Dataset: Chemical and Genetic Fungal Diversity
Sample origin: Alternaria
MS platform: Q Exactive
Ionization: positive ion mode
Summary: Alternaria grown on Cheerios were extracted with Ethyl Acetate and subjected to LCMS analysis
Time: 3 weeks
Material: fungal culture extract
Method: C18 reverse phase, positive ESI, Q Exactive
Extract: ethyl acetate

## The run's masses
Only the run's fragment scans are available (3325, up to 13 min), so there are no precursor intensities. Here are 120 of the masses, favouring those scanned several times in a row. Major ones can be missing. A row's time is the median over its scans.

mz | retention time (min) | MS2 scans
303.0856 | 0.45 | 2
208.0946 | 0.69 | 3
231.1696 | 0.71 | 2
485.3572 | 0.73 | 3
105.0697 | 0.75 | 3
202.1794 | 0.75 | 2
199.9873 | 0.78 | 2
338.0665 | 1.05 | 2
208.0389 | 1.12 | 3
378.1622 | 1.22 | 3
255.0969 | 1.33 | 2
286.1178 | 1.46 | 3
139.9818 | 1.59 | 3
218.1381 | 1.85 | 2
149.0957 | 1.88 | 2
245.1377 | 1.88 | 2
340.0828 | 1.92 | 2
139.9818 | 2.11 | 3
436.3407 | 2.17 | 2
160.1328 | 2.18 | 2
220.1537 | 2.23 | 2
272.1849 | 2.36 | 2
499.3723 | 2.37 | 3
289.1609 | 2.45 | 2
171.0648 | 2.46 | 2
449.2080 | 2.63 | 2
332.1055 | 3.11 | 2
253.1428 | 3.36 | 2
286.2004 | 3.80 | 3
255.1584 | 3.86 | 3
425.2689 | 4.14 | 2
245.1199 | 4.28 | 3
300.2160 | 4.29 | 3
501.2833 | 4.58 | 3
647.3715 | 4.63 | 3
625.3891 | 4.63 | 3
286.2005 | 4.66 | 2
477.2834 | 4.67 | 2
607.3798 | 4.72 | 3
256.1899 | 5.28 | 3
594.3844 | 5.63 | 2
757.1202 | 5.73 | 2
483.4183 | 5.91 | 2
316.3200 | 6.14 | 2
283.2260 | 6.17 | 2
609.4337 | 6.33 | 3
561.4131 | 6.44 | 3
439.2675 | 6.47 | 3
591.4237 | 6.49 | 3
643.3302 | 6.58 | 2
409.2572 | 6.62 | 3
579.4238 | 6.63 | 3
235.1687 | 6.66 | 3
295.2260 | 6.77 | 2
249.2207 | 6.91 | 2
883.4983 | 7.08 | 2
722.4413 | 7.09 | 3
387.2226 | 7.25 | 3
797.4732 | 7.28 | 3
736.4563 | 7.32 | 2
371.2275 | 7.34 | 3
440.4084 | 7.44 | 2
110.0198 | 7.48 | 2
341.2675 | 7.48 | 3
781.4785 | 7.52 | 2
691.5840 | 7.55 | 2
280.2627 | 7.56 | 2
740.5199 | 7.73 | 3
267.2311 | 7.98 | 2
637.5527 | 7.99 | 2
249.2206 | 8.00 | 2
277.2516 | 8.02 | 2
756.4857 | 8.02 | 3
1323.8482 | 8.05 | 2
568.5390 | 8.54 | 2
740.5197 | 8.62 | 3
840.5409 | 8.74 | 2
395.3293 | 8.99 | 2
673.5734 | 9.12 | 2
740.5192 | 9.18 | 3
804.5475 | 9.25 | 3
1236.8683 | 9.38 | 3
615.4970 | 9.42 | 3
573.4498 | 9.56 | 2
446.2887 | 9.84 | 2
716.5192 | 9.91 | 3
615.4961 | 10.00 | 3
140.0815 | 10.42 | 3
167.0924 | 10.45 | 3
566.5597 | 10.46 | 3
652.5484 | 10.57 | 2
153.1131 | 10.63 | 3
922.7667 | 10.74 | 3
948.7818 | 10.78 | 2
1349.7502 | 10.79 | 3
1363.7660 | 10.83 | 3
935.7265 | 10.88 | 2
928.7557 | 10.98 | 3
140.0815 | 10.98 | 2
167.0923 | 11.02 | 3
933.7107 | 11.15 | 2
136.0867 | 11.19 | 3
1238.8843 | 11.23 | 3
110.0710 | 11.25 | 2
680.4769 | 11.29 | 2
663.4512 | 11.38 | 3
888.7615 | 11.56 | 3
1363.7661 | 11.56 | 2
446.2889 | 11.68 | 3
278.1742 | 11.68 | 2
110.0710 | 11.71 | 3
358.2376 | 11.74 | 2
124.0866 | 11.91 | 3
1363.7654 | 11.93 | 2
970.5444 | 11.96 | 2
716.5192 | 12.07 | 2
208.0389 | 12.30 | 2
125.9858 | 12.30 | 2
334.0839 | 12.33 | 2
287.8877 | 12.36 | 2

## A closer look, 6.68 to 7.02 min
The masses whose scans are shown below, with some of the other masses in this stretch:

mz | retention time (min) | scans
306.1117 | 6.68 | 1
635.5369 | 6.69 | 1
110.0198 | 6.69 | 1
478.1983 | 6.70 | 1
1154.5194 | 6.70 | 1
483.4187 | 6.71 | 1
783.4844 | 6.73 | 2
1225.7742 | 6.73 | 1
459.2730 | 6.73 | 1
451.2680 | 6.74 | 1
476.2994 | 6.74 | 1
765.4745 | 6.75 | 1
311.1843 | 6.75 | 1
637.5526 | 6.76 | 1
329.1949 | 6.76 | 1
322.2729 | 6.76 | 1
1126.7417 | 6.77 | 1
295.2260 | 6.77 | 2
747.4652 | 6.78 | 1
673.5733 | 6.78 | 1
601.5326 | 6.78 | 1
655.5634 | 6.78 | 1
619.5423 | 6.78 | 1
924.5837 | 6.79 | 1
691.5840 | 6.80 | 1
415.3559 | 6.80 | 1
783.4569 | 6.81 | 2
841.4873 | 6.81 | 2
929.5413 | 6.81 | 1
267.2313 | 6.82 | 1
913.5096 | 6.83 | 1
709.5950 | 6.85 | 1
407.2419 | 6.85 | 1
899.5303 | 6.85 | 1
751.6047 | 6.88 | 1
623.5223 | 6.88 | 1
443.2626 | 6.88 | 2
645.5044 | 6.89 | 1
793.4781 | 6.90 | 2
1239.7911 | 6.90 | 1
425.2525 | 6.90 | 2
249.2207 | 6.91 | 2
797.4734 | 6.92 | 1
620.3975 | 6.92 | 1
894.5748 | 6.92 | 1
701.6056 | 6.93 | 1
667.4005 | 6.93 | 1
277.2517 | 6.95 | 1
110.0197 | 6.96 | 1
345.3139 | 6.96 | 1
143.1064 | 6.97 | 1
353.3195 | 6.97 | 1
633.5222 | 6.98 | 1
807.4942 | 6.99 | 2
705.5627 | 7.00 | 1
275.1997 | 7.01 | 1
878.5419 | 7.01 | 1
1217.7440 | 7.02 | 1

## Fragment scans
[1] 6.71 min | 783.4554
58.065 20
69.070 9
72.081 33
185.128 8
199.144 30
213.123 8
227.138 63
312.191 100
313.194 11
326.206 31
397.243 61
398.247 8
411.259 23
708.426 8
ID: By mass alone: 72.081 C4H10N+, 69.070 C5H9+, 58.065 C3H8N+. Formula: undetermined. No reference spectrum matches.

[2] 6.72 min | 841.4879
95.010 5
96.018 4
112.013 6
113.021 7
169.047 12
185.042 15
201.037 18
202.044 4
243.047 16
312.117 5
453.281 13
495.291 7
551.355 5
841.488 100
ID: [M+Na]+ of C42H74O15; a weak lead is Roselipin 2B, CCC(C)CC(C)CC(C)C(OC1OC(COC(C)=O)C(O)C(O)C1O)C(C)C=C(C)C(O)C(C)C=C(C)C(O)C(C)C=C(C)C(=O)OCC(O)C(O)C(O)CO or something close to it. A better scan would help confirm this.
Peak formulas, by exact mass:
  m/z 841.488 precursor
  m/z 495.291 C25H44NaO8+
  m/z 453.281 C23H42NaO7+
  m/z 243.047 C8H12NaO7+
  m/z 201.037 C6H10NaO6+
  m/z 185.042 C6H10NaO5+
  m/z 169.047 C6H10NaO4+
  m/z 113.021 C3H6NaO3+
  m/z 95.010 C3H4NaO2+

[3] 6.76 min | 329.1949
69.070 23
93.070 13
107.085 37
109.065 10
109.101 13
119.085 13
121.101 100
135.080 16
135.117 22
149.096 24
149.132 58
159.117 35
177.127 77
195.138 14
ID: Ion formula probably C17H29O6+.
Peak formulas, by exact mass:
  m/z 195.138 C12H19O2+
  m/z 177.127 C12H17O+
  m/z 159.117 C12H15+
  m/z 149.132 C11H17+
  m/z 149.096 C10H13O+
  m/z 135.117 C10H15+
  m/z 135.080 C9H11O+
  m/z 119.085 C9H11+
  m/z 109.101 C8H13+
  m/z 109.065 C7H9O+
  m/z 107.085 C8H11+
  m/z 93.070 C7H9+
  m/z 69.070 C5H9+

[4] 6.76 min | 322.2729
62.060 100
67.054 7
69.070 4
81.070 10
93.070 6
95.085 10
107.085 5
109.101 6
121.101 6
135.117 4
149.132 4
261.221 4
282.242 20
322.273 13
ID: A weak lead: NAE 18:3, C20H35NO2, [M+H]+.
Peak formulas, by exact mass:
  m/z 322.273 precursor
  m/z 282.242 C17H32NO2+ loss of C3H4
  m/z 261.221 C18H29O+ loss of C2H7NO
  m/z 135.117 C10H15+
  m/z 109.101 C8H13+
  m/z 107.085 C8H11+
  m/z 95.085 C7H11+
  m/z 93.070 C7H9+
  m/z 81.070 C6H9+
  m/z 67.054 C5H7+
  m/z 62.060 C2H8NO+

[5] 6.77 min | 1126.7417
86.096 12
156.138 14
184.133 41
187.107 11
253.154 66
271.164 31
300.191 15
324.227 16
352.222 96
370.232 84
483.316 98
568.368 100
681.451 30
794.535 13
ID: By mass alone: 156.138 C9H18NO+, 86.096 C5H12N+. Formula: undetermined. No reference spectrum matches.

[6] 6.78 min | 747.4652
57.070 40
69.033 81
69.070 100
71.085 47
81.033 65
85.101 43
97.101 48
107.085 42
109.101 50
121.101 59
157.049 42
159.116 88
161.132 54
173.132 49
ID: Ion formula probably C42H67O11+. Another ion of the same compound would help confirm this.
Peak formulas, by exact mass:
  m/z 173.132 C13H17+
  m/z 161.132 C12H17+
  m/z 159.116 C12H15+
  m/z 157.049 C7H9O4+
  m/z 109.101 C8H13+
  m/z 107.085 C8H11+
  m/z 97.101 C7H13+
  m/z 85.101 C6H13+
  m/z 81.033 C5H5O+
  m/z 71.085 C5H11+
  m/z 69.070 C5H9+
  m/z 69.033 C4H5O+
  m/z 57.070 C4H9+

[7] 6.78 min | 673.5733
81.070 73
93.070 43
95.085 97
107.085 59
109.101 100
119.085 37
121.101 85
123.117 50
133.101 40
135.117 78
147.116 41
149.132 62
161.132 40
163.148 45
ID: Formula candidates: C43H77O5+, score 0.61. If right, neutral C43H76O5, [M+H]+. Assuming C43H77O5+: assigned product ions: 163.148 C12H19+, 161.132 C12H17+, 149.132 C11H17+, 147.116 C11H15+, 135.117 C10H15+, 133.101 C10H13+, 123.117 C9H15+, 119.085 C9H11+, 109.101 C8H13+, 107.085 C8H11+, 95.085 C7H11+, 93.070 C7H9+, 81.070 C6H9+. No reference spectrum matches.

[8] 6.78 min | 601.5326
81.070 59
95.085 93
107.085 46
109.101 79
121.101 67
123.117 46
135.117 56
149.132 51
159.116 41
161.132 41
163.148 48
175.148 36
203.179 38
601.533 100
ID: Formula candidates: C43H69O+, score 0.88. If right, neutral C43H68O, [M+H]+. Assuming C43H69O+: peaks explained: 203.179 C15H23+, 175.148 C13H19+, 163.148 C12H19+, 161.132 C12H17+, 159.116 C12H15+, 149.132 C11H17+, 135.117 C10H15+, 123.117 C9H15+, 109.101 C8H13+, 107.085 C8H11+, 95.085 C7H11+, 81.070 C6H9+. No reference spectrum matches.

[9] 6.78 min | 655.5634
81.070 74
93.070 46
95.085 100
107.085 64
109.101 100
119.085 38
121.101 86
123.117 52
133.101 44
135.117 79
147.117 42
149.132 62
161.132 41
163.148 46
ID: Formula candidates: C43H75O4+, score 0.84. If right, neutral C43H74O4, [M+H]+. Assuming C43H75O4+: assigned ions: 163.148 C12H19+, 161.132 C12H17+, 149.132 C11H17+, 147.117 C11H15+, 135.117 C10H15+, 133.101 C10H13+, 123.117 C9H15+, 119.085 C9H11+, 109.101 C8H13+, 107.085 C8H11+, 95.085 C7H11+, 93.070 C7H9+, 81.070 C6H9+. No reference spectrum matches.

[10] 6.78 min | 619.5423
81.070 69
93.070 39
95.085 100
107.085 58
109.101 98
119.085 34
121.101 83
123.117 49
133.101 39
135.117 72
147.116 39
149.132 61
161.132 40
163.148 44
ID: Formula only (level 4): ion C43H71O2+; adduct uncertain.
Peak formulas, by exact mass:
  m/z 163.148 C12H19+
  m/z 161.132 C12H17+
  m/z 149.132 C11H17+
  m/z 147.116 C11H15+
  m/z 135.117 C10H15+
  m/z 133.101 C10H13+
  m/z 123.117 C9H15+
  m/z 119.085 C9H11+
  m/z 109.101 C8H13+
  m/z 107.085 C8H11+
  m/z 95.085 C7H11+
  m/z 93.070 C7H9+
  m/z 81.070 C6H9+

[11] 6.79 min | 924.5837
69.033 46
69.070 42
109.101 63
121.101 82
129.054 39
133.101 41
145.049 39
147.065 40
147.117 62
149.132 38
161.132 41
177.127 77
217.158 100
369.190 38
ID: By mass alone: 161.132 C12H17+, 149.132 C11H17+, 147.117 C11H15+, 147.065 C6H11O4+, 145.049 C6H9O4+, 133.101 C10H13+, 129.054 C6H9O3+, 109.101 C8H13+, 69.070 C5H9+, 69.033 C4H5O+. Formula: undetermined. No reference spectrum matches.

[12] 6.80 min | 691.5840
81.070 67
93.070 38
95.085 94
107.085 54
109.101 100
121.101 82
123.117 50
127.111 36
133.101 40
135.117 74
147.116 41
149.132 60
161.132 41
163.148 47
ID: Formula candidates: C43H79O6+, score 0.66. If right, neutral C43H78O6, [M+H]+. Assuming C43H79O6+: peaks explained: 163.148 C12H19+, 161.132 C12H17+, 149.132 C11H17+, 147.116 C11H15+, 135.117 C10H15+, 133.101 C10H13+, 127.111 C8H15O+, 123.117 C9H15+, 109.101 C8H13+, 107.085 C8H11+, 95.085 C7H11+, 93.070 C7H9+, 81.070 C6H9+. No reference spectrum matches. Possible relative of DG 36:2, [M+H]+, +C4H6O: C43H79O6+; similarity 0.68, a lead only.

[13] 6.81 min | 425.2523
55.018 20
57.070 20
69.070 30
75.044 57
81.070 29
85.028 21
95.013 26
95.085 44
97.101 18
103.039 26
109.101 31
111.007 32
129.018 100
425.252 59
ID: Ion formula probably C23H37O7+.
Peak formulas, by exact mass:
  m/z 425.252 precursor
  m/z 129.018 C5H5O4+
  m/z 111.007 C5H3O3+
  m/z 109.101 C8H13+
  m/z 103.039 C4H7O3+
  m/z 97.101 C7H13+
  m/z 95.085 C7H11+
  m/z 95.013 C5H3O2+
  m/z 85.028 C4H5O2+
  m/z 81.070 C6H9+
  m/z 75.044 C3H7O2+
  m/z 69.070 C5H9+
  m/z 57.070 C4H9+
  m/z 55.018 C3H3O+

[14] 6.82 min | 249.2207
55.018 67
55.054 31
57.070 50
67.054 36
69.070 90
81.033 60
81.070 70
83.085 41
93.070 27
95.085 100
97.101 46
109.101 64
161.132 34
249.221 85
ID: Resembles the [M+H-H2O]+ spectrum of FA 18:1 (m/z 265.2526); the precursor differs by -CH4. Ion formula C17H29O+. The link is tentative.
Peak formulas, by exact mass:
  m/z 249.221 precursor
  m/z 161.132 C12H17+ loss of C5H12O
  m/z 109.101 C8H13+
  m/z 97.101 C7H13+
  m/z 95.085 C7H11+
  m/z 93.070 C7H9+
  m/z 83.085 C6H11+
  m/z 81.070 C6H9+
  m/z 81.033 C5H5O+
  m/z 69.070 C5H9+
  m/z 67.054 C5H7+
  m/z 57.070 C4H9+
  m/z 55.054 C4H7+
  m/z 55.018 C3H3O+

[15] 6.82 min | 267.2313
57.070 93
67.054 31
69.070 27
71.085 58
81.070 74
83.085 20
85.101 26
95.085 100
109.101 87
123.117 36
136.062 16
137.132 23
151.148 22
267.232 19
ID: Ion formula C17H31O2+; adduct and structure open.
Peak formulas, by exact mass:
  m/z 267.232 precursor
  m/z 151.148 C11H19+
  m/z 137.132 C10H17+
  m/z 123.117 C9H15+
  m/z 109.101 C8H13+
  m/z 95.085 C7H11+
  m/z 85.101 C6H13+
  m/z 83.085 C6H11+
  m/z 81.070 C6H9+
  m/z 71.085 C5H11+
  m/z 69.070 C5H9+
  m/z 67.054 C5H7+
  m/z 57.070 C4H9+

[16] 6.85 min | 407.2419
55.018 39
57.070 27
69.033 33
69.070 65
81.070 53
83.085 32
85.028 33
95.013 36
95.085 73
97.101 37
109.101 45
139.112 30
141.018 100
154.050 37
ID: Ion formula probably C23H35O6+. Another ion of the same compound would help confirm this.
Peak formulas, by exact mass:
  m/z 141.018 C6H5O4+
  m/z 139.112 C9H15O+
  m/z 109.101 C8H13+
  m/z 97.101 C7H13+
  m/z 95.085 C7H11+
  m/z 95.013 C5H3O2+
  m/z 85.028 C4H5O2+
  m/z 83.085 C6H11+
  m/z 81.070 C6H9+
  m/z 69.070 C5H9+
  m/z 69.033 C4H5O+
  m/z 57.070 C4H9+
  m/z 55.018 C3H3O+

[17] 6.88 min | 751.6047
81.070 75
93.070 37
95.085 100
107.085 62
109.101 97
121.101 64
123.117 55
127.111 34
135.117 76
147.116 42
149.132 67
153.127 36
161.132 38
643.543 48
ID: By mass alone: 161.132 C12H17+, 153.127 C10H17O+, 149.132 C11H17+, 147.116 C11H15+, 135.117 C10H15+, 127.111 C8H15O+, 123.117 C9H15+, 109.101 C8H13+, 107.085 C8H11+, 95.085 C7H11+, 93.070 C7H9+, 81.070 C6H9+. Formula: undetermined. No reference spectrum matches.

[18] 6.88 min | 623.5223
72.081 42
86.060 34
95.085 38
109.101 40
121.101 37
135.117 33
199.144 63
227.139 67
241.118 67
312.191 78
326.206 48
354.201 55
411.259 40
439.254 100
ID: By mass alone: 135.117 C10H15+, 109.101 C8H13+, 95.085 C7H11+, 86.060 C4H8NO+, 72.081 C4H10N+. Formula: undetermined. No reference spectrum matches.

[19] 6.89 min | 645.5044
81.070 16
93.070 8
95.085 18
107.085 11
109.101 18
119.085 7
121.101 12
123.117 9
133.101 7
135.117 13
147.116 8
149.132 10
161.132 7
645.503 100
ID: By mass alone: 161.132 C12H17+, 149.132 C11H17+, 147.116 C11H15+, 135.117 C10H15+, 133.101 C10H13+, 123.117 C9H15+, 119.085 C9H11+, 109.101 C8H13+, 107.085 C8H11+, 95.085 C7H11+, 93.070 C7H9+, 81.070 C6H9+. Formula candidates: C35H69N2O8+, score 0.15; C38H70NaO6+, score 0.12. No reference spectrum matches.

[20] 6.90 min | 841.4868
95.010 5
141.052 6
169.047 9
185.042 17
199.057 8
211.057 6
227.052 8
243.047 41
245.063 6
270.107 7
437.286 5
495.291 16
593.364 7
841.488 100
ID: Likely Roselipin 2B, CCC(C)CC(C)CC(C)C(OC1OC(COC(C)=O)C(O)C(O)C1O)C(C)C=C(C)C(O)C(C)C=C(C)C(O)C(C)C=C(C)C(=O)OCC(O)C(O)C(O)CO or a close isomer (C42H74O15, [M+Na]+).
Peak formulas, by exact mass:
  m/z 841.488 precursor
  m/z 593.364 C31H54NaO9+
  m/z 495.291 C25H44NaO8+
  m/z 437.286 C23H42NaO6+
  m/z 245.063 C8H14NaO7+
  m/z 243.047 C8H12NaO7+
  m/z 227.052 C8H12NaO6+
  m/z 211.057 C8H12NaO5+
  m/z 199.057 C7H12NaO5+
  m/z 185.042 C6H10NaO5+
  m/z 169.047 C6H10NaO4+
  m/z 141.052 C5H10NaO3+
  m/z 95.010 C3H4NaO2+

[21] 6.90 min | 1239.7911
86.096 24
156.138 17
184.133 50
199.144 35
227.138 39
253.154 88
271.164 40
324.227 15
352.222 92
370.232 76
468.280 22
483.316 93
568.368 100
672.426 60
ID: By mass alone: 156.138 C9H18NO+, 86.096 C5H12N+. Commonly read as 86.096 (leucine or isoleucine immonium), though other structures fit. Formula: undetermined. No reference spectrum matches.

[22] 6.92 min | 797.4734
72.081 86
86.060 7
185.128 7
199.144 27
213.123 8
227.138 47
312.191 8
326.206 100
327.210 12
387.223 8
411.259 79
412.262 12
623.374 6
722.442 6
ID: By mass alone: 86.060 C4H8NO+, 72.081 C4H10N+. Formula: undetermined. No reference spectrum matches.

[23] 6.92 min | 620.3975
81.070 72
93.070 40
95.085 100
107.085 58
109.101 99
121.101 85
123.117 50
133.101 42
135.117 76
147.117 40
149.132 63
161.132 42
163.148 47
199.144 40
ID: By mass alone: 163.148 C12H19+, 161.132 C12H17+, 149.132 C11H17+, 147.117 C11H15+, 135.117 C10H15+, 133.101 C10H13+, 123.117 C9H15+, 109.101 C8H13+, 107.085 C8H11+, 95.085 C7H11+, 93.070 C7H9+, 81.070 C6H9+. Formula candidates: C31H58NO11+, score 0.29. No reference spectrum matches.

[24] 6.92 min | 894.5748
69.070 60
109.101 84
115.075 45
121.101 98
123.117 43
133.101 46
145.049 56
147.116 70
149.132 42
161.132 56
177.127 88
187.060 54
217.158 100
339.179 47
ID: By mass alone: 161.132 C12H17+, 149.132 C11H17+, 147.116 C11H15+, 145.049 C6H9O4+, 133.101 C10H13+, 123.117 C9H15+, 115.075 C6H11O2+, 109.101 C8H13+, 69.070 C5H9+. Formula: undetermined. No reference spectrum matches.

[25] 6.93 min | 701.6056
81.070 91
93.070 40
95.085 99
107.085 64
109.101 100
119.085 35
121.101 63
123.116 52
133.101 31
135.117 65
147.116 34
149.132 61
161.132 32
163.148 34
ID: Formula candidates: C45H81O5+, score 0.87. If right, neutral C45H80O5, [M+H]+. Assuming C45H81O5+: assigned ions: 163.148 C12H19+, 161.132 C12H17+, 149.132 C11H17+, 147.116 C11H15+, 135.117 C10H15+, 133.101 C10H13+, 123.116 C9H15+, 119.085 C9H11+, 109.101 C8H13+, 107.085 C8H11+, 95.085 C7H11+, 93.070 C7H9+, 81.070 C6H9+. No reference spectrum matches. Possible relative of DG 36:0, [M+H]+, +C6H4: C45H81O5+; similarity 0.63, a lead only.

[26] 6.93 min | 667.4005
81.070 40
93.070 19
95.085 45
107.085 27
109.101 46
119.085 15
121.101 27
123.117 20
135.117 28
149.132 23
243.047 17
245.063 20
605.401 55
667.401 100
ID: By mass alone: 149.132 C11H17+, 135.117 C10H15+, 123.117 C9H15+, 119.085 C9H11+, 109.101 C8H13+, 107.085 C8H11+, 95.085 C7H11+, 93.070 C7H9+, 81.070 C6H9+. Formula candidates: C34H60NaO11+, score 0.24. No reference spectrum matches.

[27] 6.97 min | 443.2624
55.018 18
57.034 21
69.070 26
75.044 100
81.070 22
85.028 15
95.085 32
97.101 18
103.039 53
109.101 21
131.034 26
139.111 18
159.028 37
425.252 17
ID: Ion formula probably C23H39O8+.
Peak formulas, by exact mass:
  m/z 425.252 C23H37O7+ loss of H2O
  m/z 159.028 C6H7O5+
  m/z 139.111 C9H15O+
  m/z 131.034 C5H7O4+
  m/z 109.101 C8H13+
  m/z 103.039 C4H7O3+
  m/z 97.101 C7H13+
  m/z 95.085 C7H11+
  m/z 85.028 C4H5O2+
  m/z 81.070 C6H9+
  m/z 75.044 C3H7O2+
  m/z 69.070 C5H9+
  m/z 57.034 C3H5O+
  m/z 55.018 C3H3O+

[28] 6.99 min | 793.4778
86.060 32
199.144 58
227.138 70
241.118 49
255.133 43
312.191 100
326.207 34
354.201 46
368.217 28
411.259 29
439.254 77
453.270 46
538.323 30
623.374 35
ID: By mass alone: 86.060 C4H8NO+. Formula: undetermined. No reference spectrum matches.

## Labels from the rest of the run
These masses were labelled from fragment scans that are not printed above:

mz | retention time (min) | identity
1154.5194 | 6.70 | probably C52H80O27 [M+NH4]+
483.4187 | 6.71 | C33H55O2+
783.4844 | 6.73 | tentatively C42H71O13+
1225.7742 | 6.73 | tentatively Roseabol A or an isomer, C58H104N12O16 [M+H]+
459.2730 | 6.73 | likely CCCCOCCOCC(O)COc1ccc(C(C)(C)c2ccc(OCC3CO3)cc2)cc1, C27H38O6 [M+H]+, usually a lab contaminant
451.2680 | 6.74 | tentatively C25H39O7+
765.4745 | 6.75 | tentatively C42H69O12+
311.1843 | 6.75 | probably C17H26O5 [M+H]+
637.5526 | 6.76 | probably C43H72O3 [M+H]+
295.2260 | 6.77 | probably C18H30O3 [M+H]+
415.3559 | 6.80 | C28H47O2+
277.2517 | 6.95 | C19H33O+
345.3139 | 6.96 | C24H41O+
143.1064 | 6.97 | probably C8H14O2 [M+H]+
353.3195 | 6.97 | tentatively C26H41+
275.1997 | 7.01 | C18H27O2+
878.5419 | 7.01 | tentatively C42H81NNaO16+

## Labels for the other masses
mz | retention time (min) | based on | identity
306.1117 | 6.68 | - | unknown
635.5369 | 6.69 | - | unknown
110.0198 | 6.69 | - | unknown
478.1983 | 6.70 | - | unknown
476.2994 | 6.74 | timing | probably [M+NH4]+ of the molecule that gives 459.2730 (C27H38O6), usually a lab contaminant
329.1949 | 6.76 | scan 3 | tentatively C17H29O6+
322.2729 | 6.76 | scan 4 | tentatively NAE 18:3, C20H35NO2 [M+H]+
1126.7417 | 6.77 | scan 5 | unknown
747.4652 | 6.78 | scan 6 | tentatively C42H67O11+
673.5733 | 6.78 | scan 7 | unknown
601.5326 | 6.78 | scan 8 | unknown
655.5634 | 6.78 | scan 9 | unknown
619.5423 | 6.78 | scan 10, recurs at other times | C43H71O2+ (perhaps background, or a peak's tail)
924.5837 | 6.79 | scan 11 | unknown
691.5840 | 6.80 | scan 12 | unknown
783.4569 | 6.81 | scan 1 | unknown
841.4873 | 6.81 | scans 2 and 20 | likely Roselipin 2B or an isomer, C42H74O15 [M+Na]+
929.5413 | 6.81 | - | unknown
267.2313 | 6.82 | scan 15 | C17H31O2+
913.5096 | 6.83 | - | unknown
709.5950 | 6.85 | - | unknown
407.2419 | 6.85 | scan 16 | tentatively C23H35O6+
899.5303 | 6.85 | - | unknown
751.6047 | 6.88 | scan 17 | unknown
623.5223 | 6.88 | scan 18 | unknown
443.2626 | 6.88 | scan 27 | tentatively C23H39O8+
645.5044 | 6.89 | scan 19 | unknown
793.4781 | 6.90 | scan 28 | unknown
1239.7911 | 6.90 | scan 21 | unknown
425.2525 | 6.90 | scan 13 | tentatively C23H37O7+
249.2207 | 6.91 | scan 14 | C17H29O+
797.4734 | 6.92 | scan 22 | unknown
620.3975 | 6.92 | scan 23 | unknown
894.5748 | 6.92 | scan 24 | unknown
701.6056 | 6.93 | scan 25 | unknown
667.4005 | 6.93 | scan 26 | unknown
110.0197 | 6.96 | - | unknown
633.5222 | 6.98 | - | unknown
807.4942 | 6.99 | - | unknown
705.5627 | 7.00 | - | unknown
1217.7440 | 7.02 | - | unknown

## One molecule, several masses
- At 6.73 min, 2 masses probably come from one molecule, likely CCCCOCCOCC(O)COc1ccc(C(C)(C)c2ccc(OCC3CO3)cc2)cc1 (C27H38O6), usually a lab contaminant: 459.2730 [M+H]+ and 476.2994 [M+NH4]+.